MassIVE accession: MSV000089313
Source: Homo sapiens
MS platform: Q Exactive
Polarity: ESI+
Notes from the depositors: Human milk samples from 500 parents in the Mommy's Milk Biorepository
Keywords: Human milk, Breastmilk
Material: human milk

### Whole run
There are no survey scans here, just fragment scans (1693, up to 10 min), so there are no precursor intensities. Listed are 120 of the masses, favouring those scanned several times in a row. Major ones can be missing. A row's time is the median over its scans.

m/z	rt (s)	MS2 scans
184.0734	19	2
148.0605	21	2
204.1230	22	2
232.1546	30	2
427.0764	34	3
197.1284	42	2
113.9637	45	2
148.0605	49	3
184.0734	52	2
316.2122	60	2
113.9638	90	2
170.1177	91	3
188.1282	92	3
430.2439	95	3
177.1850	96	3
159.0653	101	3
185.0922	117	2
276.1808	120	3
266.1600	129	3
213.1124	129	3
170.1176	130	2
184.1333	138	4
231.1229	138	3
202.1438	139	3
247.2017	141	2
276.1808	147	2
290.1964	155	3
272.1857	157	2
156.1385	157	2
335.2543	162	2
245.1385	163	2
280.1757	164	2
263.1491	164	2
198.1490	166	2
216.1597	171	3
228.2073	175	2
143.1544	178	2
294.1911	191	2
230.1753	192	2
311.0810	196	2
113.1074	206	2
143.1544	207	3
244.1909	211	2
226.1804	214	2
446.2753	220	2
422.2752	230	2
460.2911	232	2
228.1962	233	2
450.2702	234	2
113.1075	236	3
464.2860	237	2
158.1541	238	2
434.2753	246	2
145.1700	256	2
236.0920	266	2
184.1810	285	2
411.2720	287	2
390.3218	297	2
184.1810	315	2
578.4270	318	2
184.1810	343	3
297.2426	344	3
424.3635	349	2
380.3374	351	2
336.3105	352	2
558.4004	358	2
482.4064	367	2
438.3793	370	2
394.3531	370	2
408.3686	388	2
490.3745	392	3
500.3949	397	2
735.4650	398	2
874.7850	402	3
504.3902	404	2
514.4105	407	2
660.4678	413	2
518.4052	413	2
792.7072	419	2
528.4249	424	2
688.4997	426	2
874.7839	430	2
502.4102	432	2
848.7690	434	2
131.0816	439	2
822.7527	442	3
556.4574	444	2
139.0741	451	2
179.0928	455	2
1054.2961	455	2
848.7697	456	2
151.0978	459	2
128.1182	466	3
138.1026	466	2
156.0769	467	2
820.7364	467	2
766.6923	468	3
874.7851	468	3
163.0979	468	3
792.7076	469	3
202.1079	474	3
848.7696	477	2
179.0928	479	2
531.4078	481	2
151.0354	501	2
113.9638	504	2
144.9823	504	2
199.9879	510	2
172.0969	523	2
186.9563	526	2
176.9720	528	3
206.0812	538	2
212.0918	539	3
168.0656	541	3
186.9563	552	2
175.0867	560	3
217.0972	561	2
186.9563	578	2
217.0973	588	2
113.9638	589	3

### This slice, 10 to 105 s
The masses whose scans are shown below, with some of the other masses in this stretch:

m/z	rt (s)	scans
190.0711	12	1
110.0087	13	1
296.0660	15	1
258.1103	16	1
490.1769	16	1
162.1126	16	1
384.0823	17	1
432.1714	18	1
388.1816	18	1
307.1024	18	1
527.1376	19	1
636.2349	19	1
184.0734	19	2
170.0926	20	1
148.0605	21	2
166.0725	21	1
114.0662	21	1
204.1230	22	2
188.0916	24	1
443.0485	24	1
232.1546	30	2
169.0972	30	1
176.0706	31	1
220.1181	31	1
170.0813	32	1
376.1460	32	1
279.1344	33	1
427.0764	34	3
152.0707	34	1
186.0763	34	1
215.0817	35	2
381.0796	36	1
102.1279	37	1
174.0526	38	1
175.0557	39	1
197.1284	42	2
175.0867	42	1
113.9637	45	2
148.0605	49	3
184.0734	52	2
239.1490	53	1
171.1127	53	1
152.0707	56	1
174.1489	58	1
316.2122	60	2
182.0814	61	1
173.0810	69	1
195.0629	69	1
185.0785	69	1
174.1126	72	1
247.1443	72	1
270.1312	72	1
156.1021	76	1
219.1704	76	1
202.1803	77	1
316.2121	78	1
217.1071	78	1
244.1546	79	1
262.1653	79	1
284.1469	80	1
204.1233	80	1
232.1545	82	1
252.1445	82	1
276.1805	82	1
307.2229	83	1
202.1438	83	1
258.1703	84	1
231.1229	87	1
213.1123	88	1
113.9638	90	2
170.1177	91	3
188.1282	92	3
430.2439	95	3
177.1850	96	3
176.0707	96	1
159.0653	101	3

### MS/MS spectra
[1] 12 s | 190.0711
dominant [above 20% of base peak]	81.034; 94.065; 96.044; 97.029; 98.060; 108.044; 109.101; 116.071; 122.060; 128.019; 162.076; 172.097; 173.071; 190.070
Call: The ion is C7H12NO5+. (p = 0.98).
Assigned peaks:
m/z 190.070 precursor
m/z 162.076 C6H12NO4+
m/z 116.071 C5H10NO2+
m/z 108.044 C6H6NO+
m/z 98.060 C5H8NO+
m/z 97.029 C5H5O2+
m/z 96.044 C5H6NO+
m/z 94.065 C6H8N+
m/z 81.034 C5H5O+

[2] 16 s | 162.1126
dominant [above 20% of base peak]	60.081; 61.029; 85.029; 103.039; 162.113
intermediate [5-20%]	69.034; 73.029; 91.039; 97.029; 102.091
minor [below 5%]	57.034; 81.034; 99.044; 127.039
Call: The ion is C7H16NO3+. (p = 1.00).
Assigned peaks:
m/z 162.113 precursor
m/z 103.039 C4H7O3+
m/z 102.091 C5H12NO+
m/z 99.044 C5H7O2+
m/z 91.039 C3H7O3+
m/z 85.029 C4H5O2+
m/z 81.034 C5H5O+
m/z 73.029 C3H5O2+
m/z 69.034 C4H5O+
m/z 61.029 C2H5O2+
m/z 60.081 C3H10N+
m/z 57.034 C3H5O+

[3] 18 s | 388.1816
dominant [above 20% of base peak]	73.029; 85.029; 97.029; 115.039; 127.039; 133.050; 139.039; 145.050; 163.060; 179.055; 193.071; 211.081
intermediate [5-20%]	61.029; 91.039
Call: Ion C14H30NO11+, likely [M+NH4]+ of C14H26O11; structure open. (p = 0.85).
Assigned peaks:
m/z 211.081 C7H15O7+
m/z 193.071 C7H13O6+
m/z 179.055 C6H11O6+
m/z 163.060 C6H11O5+
m/z 145.050 C6H9O4+
m/z 139.039 C7H7O3+
m/z 133.050 C5H9O4+
m/z 127.039 C6H7O3+
m/z 115.039 C5H7O3+
m/z 97.029 C5H5O2+
m/z 91.039 C3H7O3+
m/z 85.029 C4H5O2+
m/z 73.029 C3H5O2+
m/z 61.029 C2H5O2+

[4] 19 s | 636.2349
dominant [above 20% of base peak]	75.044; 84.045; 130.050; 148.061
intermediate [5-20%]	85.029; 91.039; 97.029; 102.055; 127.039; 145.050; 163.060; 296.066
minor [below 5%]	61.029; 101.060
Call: Low-mass fragments fit 163.060 C6H11O5+, 148.061 C5H10NO4+, 145.050 C6H9O4+, 130.050 C5H8NO3+, 127.039 C6H7O3+, 102.055 C4H8NO2+, 97.029 C5H5O2+, 91.039 C3H7O3+, 85.029 C4H5O2+, 84.045 C4H6NO+, 75.044 C3H7O2+. Often a marker: 84.045 (glutamate or glutamine fragment); isomers are possible. No formula scored well. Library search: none.

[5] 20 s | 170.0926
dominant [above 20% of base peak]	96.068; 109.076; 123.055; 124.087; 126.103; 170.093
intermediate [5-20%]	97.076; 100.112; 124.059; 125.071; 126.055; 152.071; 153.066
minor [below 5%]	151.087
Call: Ion C7H12N3O2+, likely [M+H]+ of C7H11N3O2; structure open. (p = 0.93).
Possible structures for C7H11N3O2 [M+H]+ (probability):
3-methylhistidine, Cn1cncc1CC(N)C(=O)O, p=47%
1-Methyl-L-histidine, Cn1cnc(CC(N)C(=O)O)c1, p=8%
none of these, p=45%
Assigned peaks:
m/z 170.093 precursor
m/z 153.066 C7H9N2O2+
m/z 126.103 C6H12N3+
m/z 126.055 C6H8NO2+
m/z 125.071 C6H9N2O+
m/z 124.087 C6H10N3+
m/z 123.055 C6H7N2O+
m/z 109.076 C6H9N2+
m/z 97.076 C5H9N2+

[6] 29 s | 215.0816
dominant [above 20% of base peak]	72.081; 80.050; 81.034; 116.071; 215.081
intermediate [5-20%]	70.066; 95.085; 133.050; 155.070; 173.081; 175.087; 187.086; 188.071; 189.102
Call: Ion C12H11N2O2+, likely [M+H]+ of C12H10N2O2; structure open.

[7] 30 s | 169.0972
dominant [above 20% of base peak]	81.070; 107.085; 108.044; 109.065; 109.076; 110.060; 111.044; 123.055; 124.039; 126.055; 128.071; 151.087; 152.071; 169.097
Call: The ion is C8H13N2O2+. (p = 1.00).
Assigned peaks:
m/z 169.097 precursor
m/z 152.071 C8H10NO2+
m/z 151.087 C8H11N2O+
m/z 128.071 C6H10NO2+
m/z 126.055 C6H8NO2+
m/z 124.039 C6H6NO2+
m/z 123.055 C6H7N2O+
m/z 111.044 C6H7O2+
m/z 110.060 C6H8NO+
m/z 109.076 C6H9N2+
m/z 109.065 C7H9O+
m/z 108.044 C6H6NO+
m/z 81.070 C6H9+

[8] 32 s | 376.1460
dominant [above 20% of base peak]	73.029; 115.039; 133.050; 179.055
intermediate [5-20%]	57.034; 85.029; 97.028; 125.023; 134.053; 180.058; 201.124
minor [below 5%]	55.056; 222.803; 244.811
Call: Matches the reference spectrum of Lactobionic acid. Formula C12H22O12, ion [M+NH4]+, structure O=C(O)C(O)C(O)C(OC1OC(CO)C(O)C(O)C1O)C(O)CO. Stereochemistry is not determined. Belongs to Lipids and lipid-like molecules > Fatty Acyls.
Assigned peaks:
m/z 179.055 C6H11O6+
m/z 133.050 C5H9O4+
m/z 125.023 C6H5O3+
m/z 115.039 C5H7O3+
m/z 97.028 C5H5O2+
m/z 85.029 C4H5O2+
m/z 73.029 C3H5O2+
m/z 57.034 C3H5O+

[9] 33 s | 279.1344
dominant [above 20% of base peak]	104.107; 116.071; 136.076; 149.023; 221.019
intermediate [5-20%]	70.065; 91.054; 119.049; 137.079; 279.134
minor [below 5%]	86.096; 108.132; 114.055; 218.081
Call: [M+H]+ of C14H18N2O4; probably tyrosyl-proline, NC(Cc1ccc(O)cc1)C(=O)N1CCCC1C(=O)O or a near isomer. (p = 0.76). Likely class: Carboxylic acids and derivatives.
Assigned peaks:
m/z 279.134 precursor
m/z 149.023 C8H5O3+
m/z 136.076 C8H10NO+
m/z 119.049 C8H7O+
m/z 116.071 C5H10NO2+
m/z 114.055 C5H8NO2+
m/z 104.107 C5H14NO+
m/z 91.054 C7H7+
m/z 70.065 C4H8N+

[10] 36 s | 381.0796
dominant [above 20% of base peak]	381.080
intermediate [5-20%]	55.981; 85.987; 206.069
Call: Ion formula probably C15H18NaO10+. This scan alone may not settle the call.

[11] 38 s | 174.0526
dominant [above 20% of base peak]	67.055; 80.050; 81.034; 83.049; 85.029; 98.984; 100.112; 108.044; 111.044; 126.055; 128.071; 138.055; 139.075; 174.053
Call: The ion is C8H9NNaO2+. This ion alone may not settle the call. (p = 0.94).
Assigned peaks:
m/z 174.053 precursor
m/z 138.055 C7H8NO2+
m/z 126.055 C6H8NO2+
m/z 111.044 C6H7O2+
m/z 108.044 C6H6NO+
m/z 85.029 C4H5O2+
m/z 83.049 C5H7O+
m/z 81.034 C5H5O+
m/z 80.050 C5H6N+
m/z 67.055 C5H7+

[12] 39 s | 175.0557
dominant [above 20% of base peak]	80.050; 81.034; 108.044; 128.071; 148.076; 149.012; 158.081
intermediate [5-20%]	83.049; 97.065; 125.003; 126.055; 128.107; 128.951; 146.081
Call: Low-mass fragments fit 128.071 C6H10NO2+, 97.065 C6H9O+, 83.049 C5H7O+, 81.034 C5H5O+, 80.050 C5H6N+. No formula scored well. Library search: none.

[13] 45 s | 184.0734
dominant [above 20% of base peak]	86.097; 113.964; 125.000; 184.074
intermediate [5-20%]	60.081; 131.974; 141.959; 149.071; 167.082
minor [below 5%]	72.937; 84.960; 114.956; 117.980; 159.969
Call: The ion is C5H15NO4P+. (p = 1.00).
Assigned peaks:
m/z 184.074 precursor
m/z 125.000 C2H6O4P+
m/z 86.097 C5H12N+
m/z 60.081 C3H10N+

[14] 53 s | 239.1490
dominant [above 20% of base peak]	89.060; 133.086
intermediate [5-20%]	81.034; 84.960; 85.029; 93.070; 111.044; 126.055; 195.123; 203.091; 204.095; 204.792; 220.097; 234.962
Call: Ion C10H23O6+, likely [M+H]+ of C10H22O6; structure open. (p = 0.91).
Possible structures for C10H22O6 [M+H]+ (probability):
pentaethylene glycol, OCCOCCOCCOCCOCCO, p=38%
none of these, p=62%
Assigned peaks:
m/z 195.123 C8H19O5+
m/z 133.086 C6H13O3+
m/z 111.044 C6H7O2+
m/z 93.070 C7H9+
m/z 89.060 C4H9O2+
m/z 85.029 C4H5O2+
m/z 81.034 C5H5O+

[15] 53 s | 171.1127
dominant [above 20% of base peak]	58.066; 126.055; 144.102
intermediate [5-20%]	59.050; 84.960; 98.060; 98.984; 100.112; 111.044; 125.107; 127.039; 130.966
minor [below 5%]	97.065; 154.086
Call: The ion is C8H15N2O2+. (p = 0.99).
Assigned peaks:
m/z 154.086 C8H12NO2+
m/z 144.102 C7H14NO2+
m/z 126.055 C6H8NO2+
m/z 125.107 C7H13N2+
m/z 111.044 C6H7O2+
m/z 100.112 C6H14N+
m/z 98.060 C5H8NO+
m/z 97.065 C6H9O+
m/z 59.050 C3H7O+
m/z 58.066 C3H8N+

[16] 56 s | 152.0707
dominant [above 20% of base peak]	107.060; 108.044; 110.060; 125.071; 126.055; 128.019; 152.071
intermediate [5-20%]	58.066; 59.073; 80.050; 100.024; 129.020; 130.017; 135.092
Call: Ion C8H10NO2+, likely [M+H]+ of C8H9NO2; structure open. (p = 0.75).
Possible structures for C8H9NO2 [M+H]+ (probability):
Acetaminophen, CC(=O)Nc1ccc(O)cc1, p=28%
none of these, p=72%
Assigned peaks:
m/z 152.071 precursor
m/z 126.055 C6H8NO2+
m/z 110.060 C6H8NO+
m/z 108.044 C6H6NO+
m/z 80.050 C5H6N+

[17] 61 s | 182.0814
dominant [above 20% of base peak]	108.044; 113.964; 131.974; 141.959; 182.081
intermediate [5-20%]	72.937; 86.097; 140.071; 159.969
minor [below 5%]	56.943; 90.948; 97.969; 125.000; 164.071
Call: Ion C9H12NO3+, likely [M+H]+ of C9H11NO3; structure open. Much of the strong signal is not assigned to this ion.

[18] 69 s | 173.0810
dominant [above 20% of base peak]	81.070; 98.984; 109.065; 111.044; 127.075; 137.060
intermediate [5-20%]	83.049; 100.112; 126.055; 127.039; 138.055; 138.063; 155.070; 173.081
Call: The ion is C8H13O4+. (p = 1.00).
Assigned peaks:
m/z 173.081 precursor
m/z 155.070 C8H11O3+
m/z 137.060 C8H9O2+
m/z 127.075 C7H11O2+
m/z 127.039 C6H7O3+
m/z 111.044 C6H7O2+
m/z 109.065 C7H9O+
m/z 83.049 C5H7O+
m/z 81.070 C6H9+

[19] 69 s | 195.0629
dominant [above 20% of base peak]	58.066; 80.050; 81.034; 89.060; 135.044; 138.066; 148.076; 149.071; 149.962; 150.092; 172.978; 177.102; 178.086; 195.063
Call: Low-mass fragments fit 138.066 C6H8N3O+, 89.060 C4H9O2+, 81.034 C5H5O+, 58.066 C3H8N+. Often a marker: 89.060 (polyethylene glycol unit); isomers are possible. No formula scored well. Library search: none.

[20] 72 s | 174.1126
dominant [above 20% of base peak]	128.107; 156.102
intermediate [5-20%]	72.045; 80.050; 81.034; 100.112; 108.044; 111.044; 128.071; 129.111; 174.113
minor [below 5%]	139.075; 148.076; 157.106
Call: The ion is C8H16NO3+. (p = 1.00).
Assigned peaks:
m/z 174.113 precursor
m/z 156.102 C8H14NO2+
m/z 139.075 C8H11O2+
m/z 128.107 C7H14NO+
m/z 128.071 C6H10NO2+
m/z 111.044 C6H7O2+
m/z 108.044 C6H6NO+
m/z 100.112 C6H14N+
m/z 81.034 C5H5O+
m/z 80.050 C5H6N+
m/z 72.045 C3H6NO+

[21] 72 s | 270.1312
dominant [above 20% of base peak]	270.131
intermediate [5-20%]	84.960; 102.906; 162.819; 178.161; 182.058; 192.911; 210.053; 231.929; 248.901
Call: Ion formula probably C11H21NNaO5+. This ion alone may not settle the call.

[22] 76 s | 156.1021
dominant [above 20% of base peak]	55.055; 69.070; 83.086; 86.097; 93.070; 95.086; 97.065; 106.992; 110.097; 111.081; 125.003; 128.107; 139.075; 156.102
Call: Ion C8H14NO2+, likely [M+H]+ of C8H13NO2; structure open. (p = 0.76).
Assigned peaks:
m/z 156.102 precursor
m/z 139.075 C8H11O2+
m/z 128.107 C7H14NO+
m/z 111.081 C7H11O+
m/z 110.097 C7H12N+
m/z 97.065 C6H9O+
m/z 95.086 C7H11+
m/z 93.070 C7H9+
m/z 86.097 C5H12N+
m/z 83.086 C6H11+
m/z 69.070 C5H9+
m/z 55.055 C4H7+

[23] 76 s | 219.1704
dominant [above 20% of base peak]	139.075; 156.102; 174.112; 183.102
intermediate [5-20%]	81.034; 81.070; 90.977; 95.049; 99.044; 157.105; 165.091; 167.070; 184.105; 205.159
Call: The ion is C10H23N2O3+. This ion alone may not settle the call. (p = 0.92).
Assigned peaks:
m/z 174.112 C8H16NO3+
m/z 156.102 C8H14NO2+
m/z 99.044 C5H7O2+
m/z 95.049 C6H7O+
m/z 81.070 C6H9+
m/z 81.034 C5H5O+

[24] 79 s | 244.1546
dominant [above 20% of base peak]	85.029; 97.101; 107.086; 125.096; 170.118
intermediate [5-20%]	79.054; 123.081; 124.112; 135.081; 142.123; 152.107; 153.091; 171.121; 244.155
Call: The ion is C12H22NO4+. (p = 1.00).
Assigned peaks:
m/z 244.155 precursor
m/z 170.118 C9H16NO2+
m/z 153.091 C9H13O2+
m/z 152.107 C9H14NO+
m/z 142.123 C8H16NO+
m/z 135.081 C9H11O+
m/z 125.096 C8H13O+
m/z 124.112 C8H14N+
m/z 123.081 C8H11O+
m/z 107.086 C8H11+
m/z 97.101 C7H13+
m/z 85.029 C4H5O2+
m/z 79.054 C6H7+

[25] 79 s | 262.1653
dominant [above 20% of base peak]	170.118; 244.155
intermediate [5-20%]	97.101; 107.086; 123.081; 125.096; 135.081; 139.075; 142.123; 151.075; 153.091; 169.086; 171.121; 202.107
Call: The ion is C12H24NO5+. (p = 1.00).
Assigned peaks:
m/z 244.155 C12H22NO4+
m/z 202.107 C9H16NO4+
m/z 170.118 C9H16NO2+
m/z 169.086 C9H13O3+
m/z 153.091 C9H13O2+
m/z 151.075 C9H11O2+
m/z 142.123 C8H16NO+
m/z 139.075 C8H11O2+
m/z 135.081 C9H11O+
m/z 125.096 C8H13O+
m/z 123.081 C8H11O+
m/z 107.086 C8H11+
m/z 97.101 C7H13+

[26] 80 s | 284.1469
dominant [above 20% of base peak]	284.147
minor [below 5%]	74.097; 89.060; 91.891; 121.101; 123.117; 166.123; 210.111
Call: Ion C12H23NNaO5+, likely [M+Na]+ of C12H23NO5; structure open. (p = 0.92). Likely class: Fatty Acyls. This ion alone may not settle the call.
Assigned peaks:
m/z 284.147 precursor
m/z 210.111 C9H17NNaO3+
m/z 166.123 C10H16NO+
m/z 123.117 C9H15+
m/z 121.101 C9H13+
m/z 89.060 C4H9O2+
m/z 74.097 C4H12N+

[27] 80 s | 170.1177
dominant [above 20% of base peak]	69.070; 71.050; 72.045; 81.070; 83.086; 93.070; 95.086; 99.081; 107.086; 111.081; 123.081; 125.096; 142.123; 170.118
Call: The ion is C9H16NO2+. (p = 0.94).
Assigned peaks:
m/z 170.118 precursor
m/z 142.123 C8H16NO+
m/z 125.096 C8H13O+
m/z 123.081 C8H11O+
m/z 111.081 C7H11O+
m/z 107.086 C8H11+
m/z 99.081 C6H11O+
m/z 95.086 C7H11+
m/z 93.070 C7H9+
m/z 83.086 C6H11+
m/z 81.070 C6H9+
m/z 72.045 C3H6NO+
m/z 71.050 C4H7O+
m/z 69.070 C5H9+

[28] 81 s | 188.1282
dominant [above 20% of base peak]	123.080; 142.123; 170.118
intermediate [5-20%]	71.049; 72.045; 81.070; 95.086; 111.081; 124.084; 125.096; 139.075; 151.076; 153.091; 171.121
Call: The ion is C9H18NO3+. (p = 1.00).
Assigned peaks:
m/z 170.118 C9H16NO2+
m/z 153.091 C9H13O2+
m/z 139.075 C8H11O2+
m/z 125.096 C8H13O+
m/z 123.080 C8H11O+
m/z 111.081 C7H11O+
m/z 95.086 C7H11+
m/z 81.070 C6H9+
m/z 71.049 C4H7O+

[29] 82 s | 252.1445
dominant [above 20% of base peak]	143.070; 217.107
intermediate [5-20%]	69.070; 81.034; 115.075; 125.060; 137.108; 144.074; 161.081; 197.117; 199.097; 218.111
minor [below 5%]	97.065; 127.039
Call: Ion C10H22NO6+, likely [M+NH4]+ of C10H18O6; structure open. (p = 0.97). Likely class: Hydroxy acids and derivatives.
Possible structures for C10H18O6 [M+NH4]+ (probability):
7-(2,3-dihydroxypropoxy)-7-oxoheptanoic acid, O=C(O)CCCCCC(=O)OCC(O)CO (in silico), p=13%
O=C(O)CCCCCC(=O)OC(CO)CO (in silico), p=5%
none of these, p=82%
Assigned peaks:
m/z 217.107 C10H17O5+
m/z 199.097 C10H15O4+
m/z 161.081 C7H13O4+
m/z 143.070 C7H11O3+
m/z 127.039 C6H7O3+
m/z 125.060 C7H9O2+
m/z 115.075 C6H11O2+
m/z 97.065 C6H9O+
m/z 81.034 C5H5O+
m/z 69.070 C5H9+

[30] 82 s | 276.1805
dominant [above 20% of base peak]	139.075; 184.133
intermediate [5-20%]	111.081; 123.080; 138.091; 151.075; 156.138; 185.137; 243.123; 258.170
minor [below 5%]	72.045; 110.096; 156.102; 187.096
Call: Ion C13H26NO5+, likely [M+H]+ of C13H25NO5; structure open. (p = 0.95). Likely class: Fatty Acyls.
Possible structures for C13H25NO5 [M+H]+ (probability):
CN(C)C(=O)CCCCCCC(=O)OCC(O)CO (in silico), p=19%
none of these, p=81%
Assigned peaks:
m/z 258.170 C13H24NO4+
m/z 184.133 C10H18NO2+
m/z 156.138 C9H18NO+
m/z 156.102 C8H14NO2+
m/z 151.075 C9H11O2+
m/z 139.075 C8H11O2+
m/z 138.091 C8H12NO+
m/z 123.080 C8H11O+
m/z 111.081 C7H11O+
m/z 72.045 C3H6NO+

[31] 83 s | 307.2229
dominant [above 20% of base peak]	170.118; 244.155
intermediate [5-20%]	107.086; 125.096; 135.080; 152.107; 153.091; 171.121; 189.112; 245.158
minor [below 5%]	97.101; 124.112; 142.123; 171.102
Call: Low-mass fragments fit 125.096 C8H13O+, 107.086 C8H11+. No formula scored well. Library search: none.

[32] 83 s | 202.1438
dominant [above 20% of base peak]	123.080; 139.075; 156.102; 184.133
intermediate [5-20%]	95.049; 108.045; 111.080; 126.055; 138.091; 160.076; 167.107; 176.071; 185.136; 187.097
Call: The ion is C10H20NO3+. (p = 0.97).
Assigned peaks:
m/z 184.133 C10H18NO2+
m/z 167.107 C10H15O2+
m/z 156.102 C8H14NO2+
m/z 139.075 C8H11O2+
m/z 138.091 C8H12NO+
m/z 123.080 C8H11O+
m/z 111.080 C7H11O+
m/z 108.045 C6H6NO+
m/z 95.049 C6H7O+

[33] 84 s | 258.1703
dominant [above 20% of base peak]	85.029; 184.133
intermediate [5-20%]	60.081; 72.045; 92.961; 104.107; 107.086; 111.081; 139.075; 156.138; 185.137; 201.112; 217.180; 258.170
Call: Comes out with scan 30, and the two masses fit one molecule, C13H25NO5, as [M+H]+ there and [M+H-H2O]+ here. So this ion is probably C13H24NO4+.
Assigned peaks:
m/z 258.170 precursor
m/z 201.112 C10H17O4+
m/z 184.133 C10H18NO2+
m/z 156.138 C9H18NO+
m/z 139.075 C8H11O2+
m/z 111.081 C7H11O+
m/z 107.086 C8H11+
m/z 104.107 C5H14NO+
m/z 85.029 C4H5O2+
m/z 72.045 C3H6NO+
m/z 60.081 C3H10N+

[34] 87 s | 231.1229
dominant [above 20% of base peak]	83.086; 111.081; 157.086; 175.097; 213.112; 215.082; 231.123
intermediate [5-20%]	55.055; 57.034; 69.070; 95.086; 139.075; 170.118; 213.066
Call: Ion C11H19O5+, likely [M+H]+ of C11H18O5; structure open. (p = 0.80).
Possible structures for C11H18O5 [M+H]+ (probability):
8-(oxiran-2-ylmethoxy)-8-oxooctanoic acid, O=C(O)CCCCCCC(=O)OCC1CO1, p=29%
none of these, p=71%
Assigned peaks:
m/z 231.123 precursor
m/z 213.112 C11H17O4+
m/z 175.097 C8H15O4+
m/z 157.086 C8H13O3+
m/z 139.075 C8H11O2+
m/z 111.081 C7H11O+
m/z 95.086 C7H11+
m/z 83.086 C6H11+
m/z 69.070 C5H9+
m/z 57.034 C3H5O+
m/z 55.055 C4H7+

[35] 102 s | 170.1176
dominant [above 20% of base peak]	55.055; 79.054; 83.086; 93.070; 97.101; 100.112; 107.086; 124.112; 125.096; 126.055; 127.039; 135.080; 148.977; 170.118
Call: The ion is C9H16NO2+. (p = 1.00).
Assigned peaks:
m/z 170.118 precursor
m/z 135.080 C9H11O+
m/z 126.055 C6H8NO2+
m/z 125.096 C8H13O+
m/z 124.112 C8H14N+
m/z 107.086 C8H11+
m/z 100.112 C6H14N+
m/z 97.101 C7H13+
m/z 93.070 C7H9+
m/z 83.086 C6H11+
m/z 79.054 C6H7+
m/z 55.055 C4H7+

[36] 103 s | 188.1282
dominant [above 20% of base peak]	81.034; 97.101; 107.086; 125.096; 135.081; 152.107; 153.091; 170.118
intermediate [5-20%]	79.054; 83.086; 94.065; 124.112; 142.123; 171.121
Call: Ion C9H18NO3+, likely [M+H]+ of C9H17NO3; structure open. (p = 0.94). Likely class: Fatty Acyls.
Possible structures for C9H17NO3 [M+H]+ (probability):
9-amino-9-oxononanoic acid, NC(=O)CCCCCCCC(=O)O, p=52%
8-amino-7-oxononanoic acid, CC(N)C(=O)CCCCCC(=O)O, p=7%
8-amino-2-methyl-8-oxooctanoic acid, CC(CCCCCC(N)=O)C(=O)O, p=5%
none of these, p=36%
Assigned peaks:
m/z 170.118 C9H16NO2+
m/z 153.091 C9H13O2+
m/z 152.107 C9H14NO+
m/z 142.123 C8H16NO+
m/z 135.081 C9H11O+
m/z 125.096 C8H13O+
m/z 124.112 C8H14N+
m/z 107.086 C8H11+
m/z 97.101 C7H13+
m/z 94.065 C6H8N+
m/z 83.086 C6H11+
m/z 81.034 C5H5O+
m/z 79.054 C6H7+

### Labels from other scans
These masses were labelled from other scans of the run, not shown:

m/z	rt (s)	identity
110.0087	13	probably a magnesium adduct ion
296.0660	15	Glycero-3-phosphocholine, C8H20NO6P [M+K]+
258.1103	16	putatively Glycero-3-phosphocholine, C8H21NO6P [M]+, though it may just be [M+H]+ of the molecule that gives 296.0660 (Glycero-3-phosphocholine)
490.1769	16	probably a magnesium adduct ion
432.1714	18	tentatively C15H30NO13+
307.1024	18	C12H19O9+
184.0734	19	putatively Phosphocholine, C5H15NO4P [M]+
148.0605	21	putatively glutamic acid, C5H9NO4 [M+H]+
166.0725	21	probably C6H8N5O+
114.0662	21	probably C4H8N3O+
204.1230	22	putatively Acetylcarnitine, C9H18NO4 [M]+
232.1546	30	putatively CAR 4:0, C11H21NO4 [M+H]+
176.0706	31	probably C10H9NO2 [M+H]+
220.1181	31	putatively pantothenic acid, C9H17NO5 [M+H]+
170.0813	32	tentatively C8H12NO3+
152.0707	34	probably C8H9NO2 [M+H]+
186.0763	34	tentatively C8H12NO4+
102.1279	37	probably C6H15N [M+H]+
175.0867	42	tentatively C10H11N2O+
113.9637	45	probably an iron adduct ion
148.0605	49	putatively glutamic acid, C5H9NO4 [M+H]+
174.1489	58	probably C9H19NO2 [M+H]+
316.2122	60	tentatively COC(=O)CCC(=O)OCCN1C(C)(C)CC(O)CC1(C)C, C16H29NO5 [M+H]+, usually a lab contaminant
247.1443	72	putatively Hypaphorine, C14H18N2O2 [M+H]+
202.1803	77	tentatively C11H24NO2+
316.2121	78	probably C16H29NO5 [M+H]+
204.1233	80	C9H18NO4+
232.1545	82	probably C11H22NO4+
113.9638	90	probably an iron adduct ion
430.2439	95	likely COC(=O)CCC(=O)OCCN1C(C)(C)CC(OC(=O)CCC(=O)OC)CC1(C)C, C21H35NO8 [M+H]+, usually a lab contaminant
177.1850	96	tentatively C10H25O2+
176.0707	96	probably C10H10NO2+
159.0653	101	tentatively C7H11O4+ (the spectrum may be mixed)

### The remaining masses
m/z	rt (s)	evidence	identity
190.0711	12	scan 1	C7H12NO5+
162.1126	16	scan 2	C7H16NO3+
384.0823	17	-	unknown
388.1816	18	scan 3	probably C14H26O11 [M+NH4]+
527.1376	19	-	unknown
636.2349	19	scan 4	unknown
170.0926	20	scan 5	probably C7H11N3O2 [M+H]+
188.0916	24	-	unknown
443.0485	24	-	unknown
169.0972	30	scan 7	C8H13N2O2+
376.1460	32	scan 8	putatively Lactobionic acid or an isomer, C12H22O12 [M+NH4]+
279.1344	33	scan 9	likely tyrosyl-proline or an isomer, C14H18N2O4 [M+H]+
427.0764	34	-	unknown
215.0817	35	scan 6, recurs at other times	probably C12H10N2O2 [M+H]+ (perhaps background, or a peak's tail)
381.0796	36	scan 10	tentatively C15H18NaO10+
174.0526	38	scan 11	probably C8H9NNaO2+
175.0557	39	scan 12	unknown
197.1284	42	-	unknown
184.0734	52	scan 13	C5H15NO4P+
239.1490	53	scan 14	probably C10H22O6 [M+H]+
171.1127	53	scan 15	C8H15N2O2+
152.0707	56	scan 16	probably C8H9NO2 [M+H]+
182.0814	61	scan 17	probably C9H11NO3 [M+H]+ (the spectrum may be mixed)
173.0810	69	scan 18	C8H13O4+
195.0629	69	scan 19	unknown
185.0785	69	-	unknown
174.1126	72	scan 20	C8H16NO3+
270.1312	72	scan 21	tentatively C11H21NNaO5+
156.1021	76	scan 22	probably C8H13NO2 [M+H]+
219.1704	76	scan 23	probably C10H23N2O3+
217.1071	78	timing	probably [M+H-H2O]+ of the molecule that gives 252.1445 (C10H18O6)
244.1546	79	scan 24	C12H22NO4+
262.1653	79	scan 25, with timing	probably [M+H]+ of the molecule that gives 284.1469 (C12H23NO5)
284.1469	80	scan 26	probably C12H23NO5 [M+Na]+
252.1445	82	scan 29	probably C10H18O6 [M+NH4]+
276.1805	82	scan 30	probably C13H25NO5 [M+H]+
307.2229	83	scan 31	unknown
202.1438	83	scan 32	C10H20NO3+
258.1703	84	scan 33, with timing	probably [M+H-H2O]+ of the molecule that gives 276.1805 (C13H25NO5)
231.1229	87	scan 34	probably C11H18O5 [M+H]+
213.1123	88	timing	probably [M+H-H2O]+ of the molecule that gives 231.1229 (C11H18O5)
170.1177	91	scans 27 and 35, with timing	probably [M+H-H2O]+ of the molecule that gives 188.1282 (C9H17NO3)
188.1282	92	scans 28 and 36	probably C9H17NO3 [M+H]+

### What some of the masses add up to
- At 80 s, 2 masses probably come from one molecule, C12H23NO5: 284.1469 [M+Na]+ and 262.1653 [M+H]+.
- At 82 s, 2 masses probably come from one molecule, C10H18O6: 252.1445 [M+NH4]+ and 217.1071 [M+H-H2O]+.
- At 82 s, 2 masses probably come from one molecule, C13H25NO5: 276.1805 [M+H]+ and 258.1703 [M+H-H2O]+.
- At 87 s, 2 masses probably come from one molecule, C11H18O5: 231.1229 [M+H]+ and 213.1123 [M+H-H2O]+.
- At 92 s, 2 masses probably come from one molecule, C9H17NO3: 188.1282 [M+H]+ and 170.1177 [M+H-H2O]+.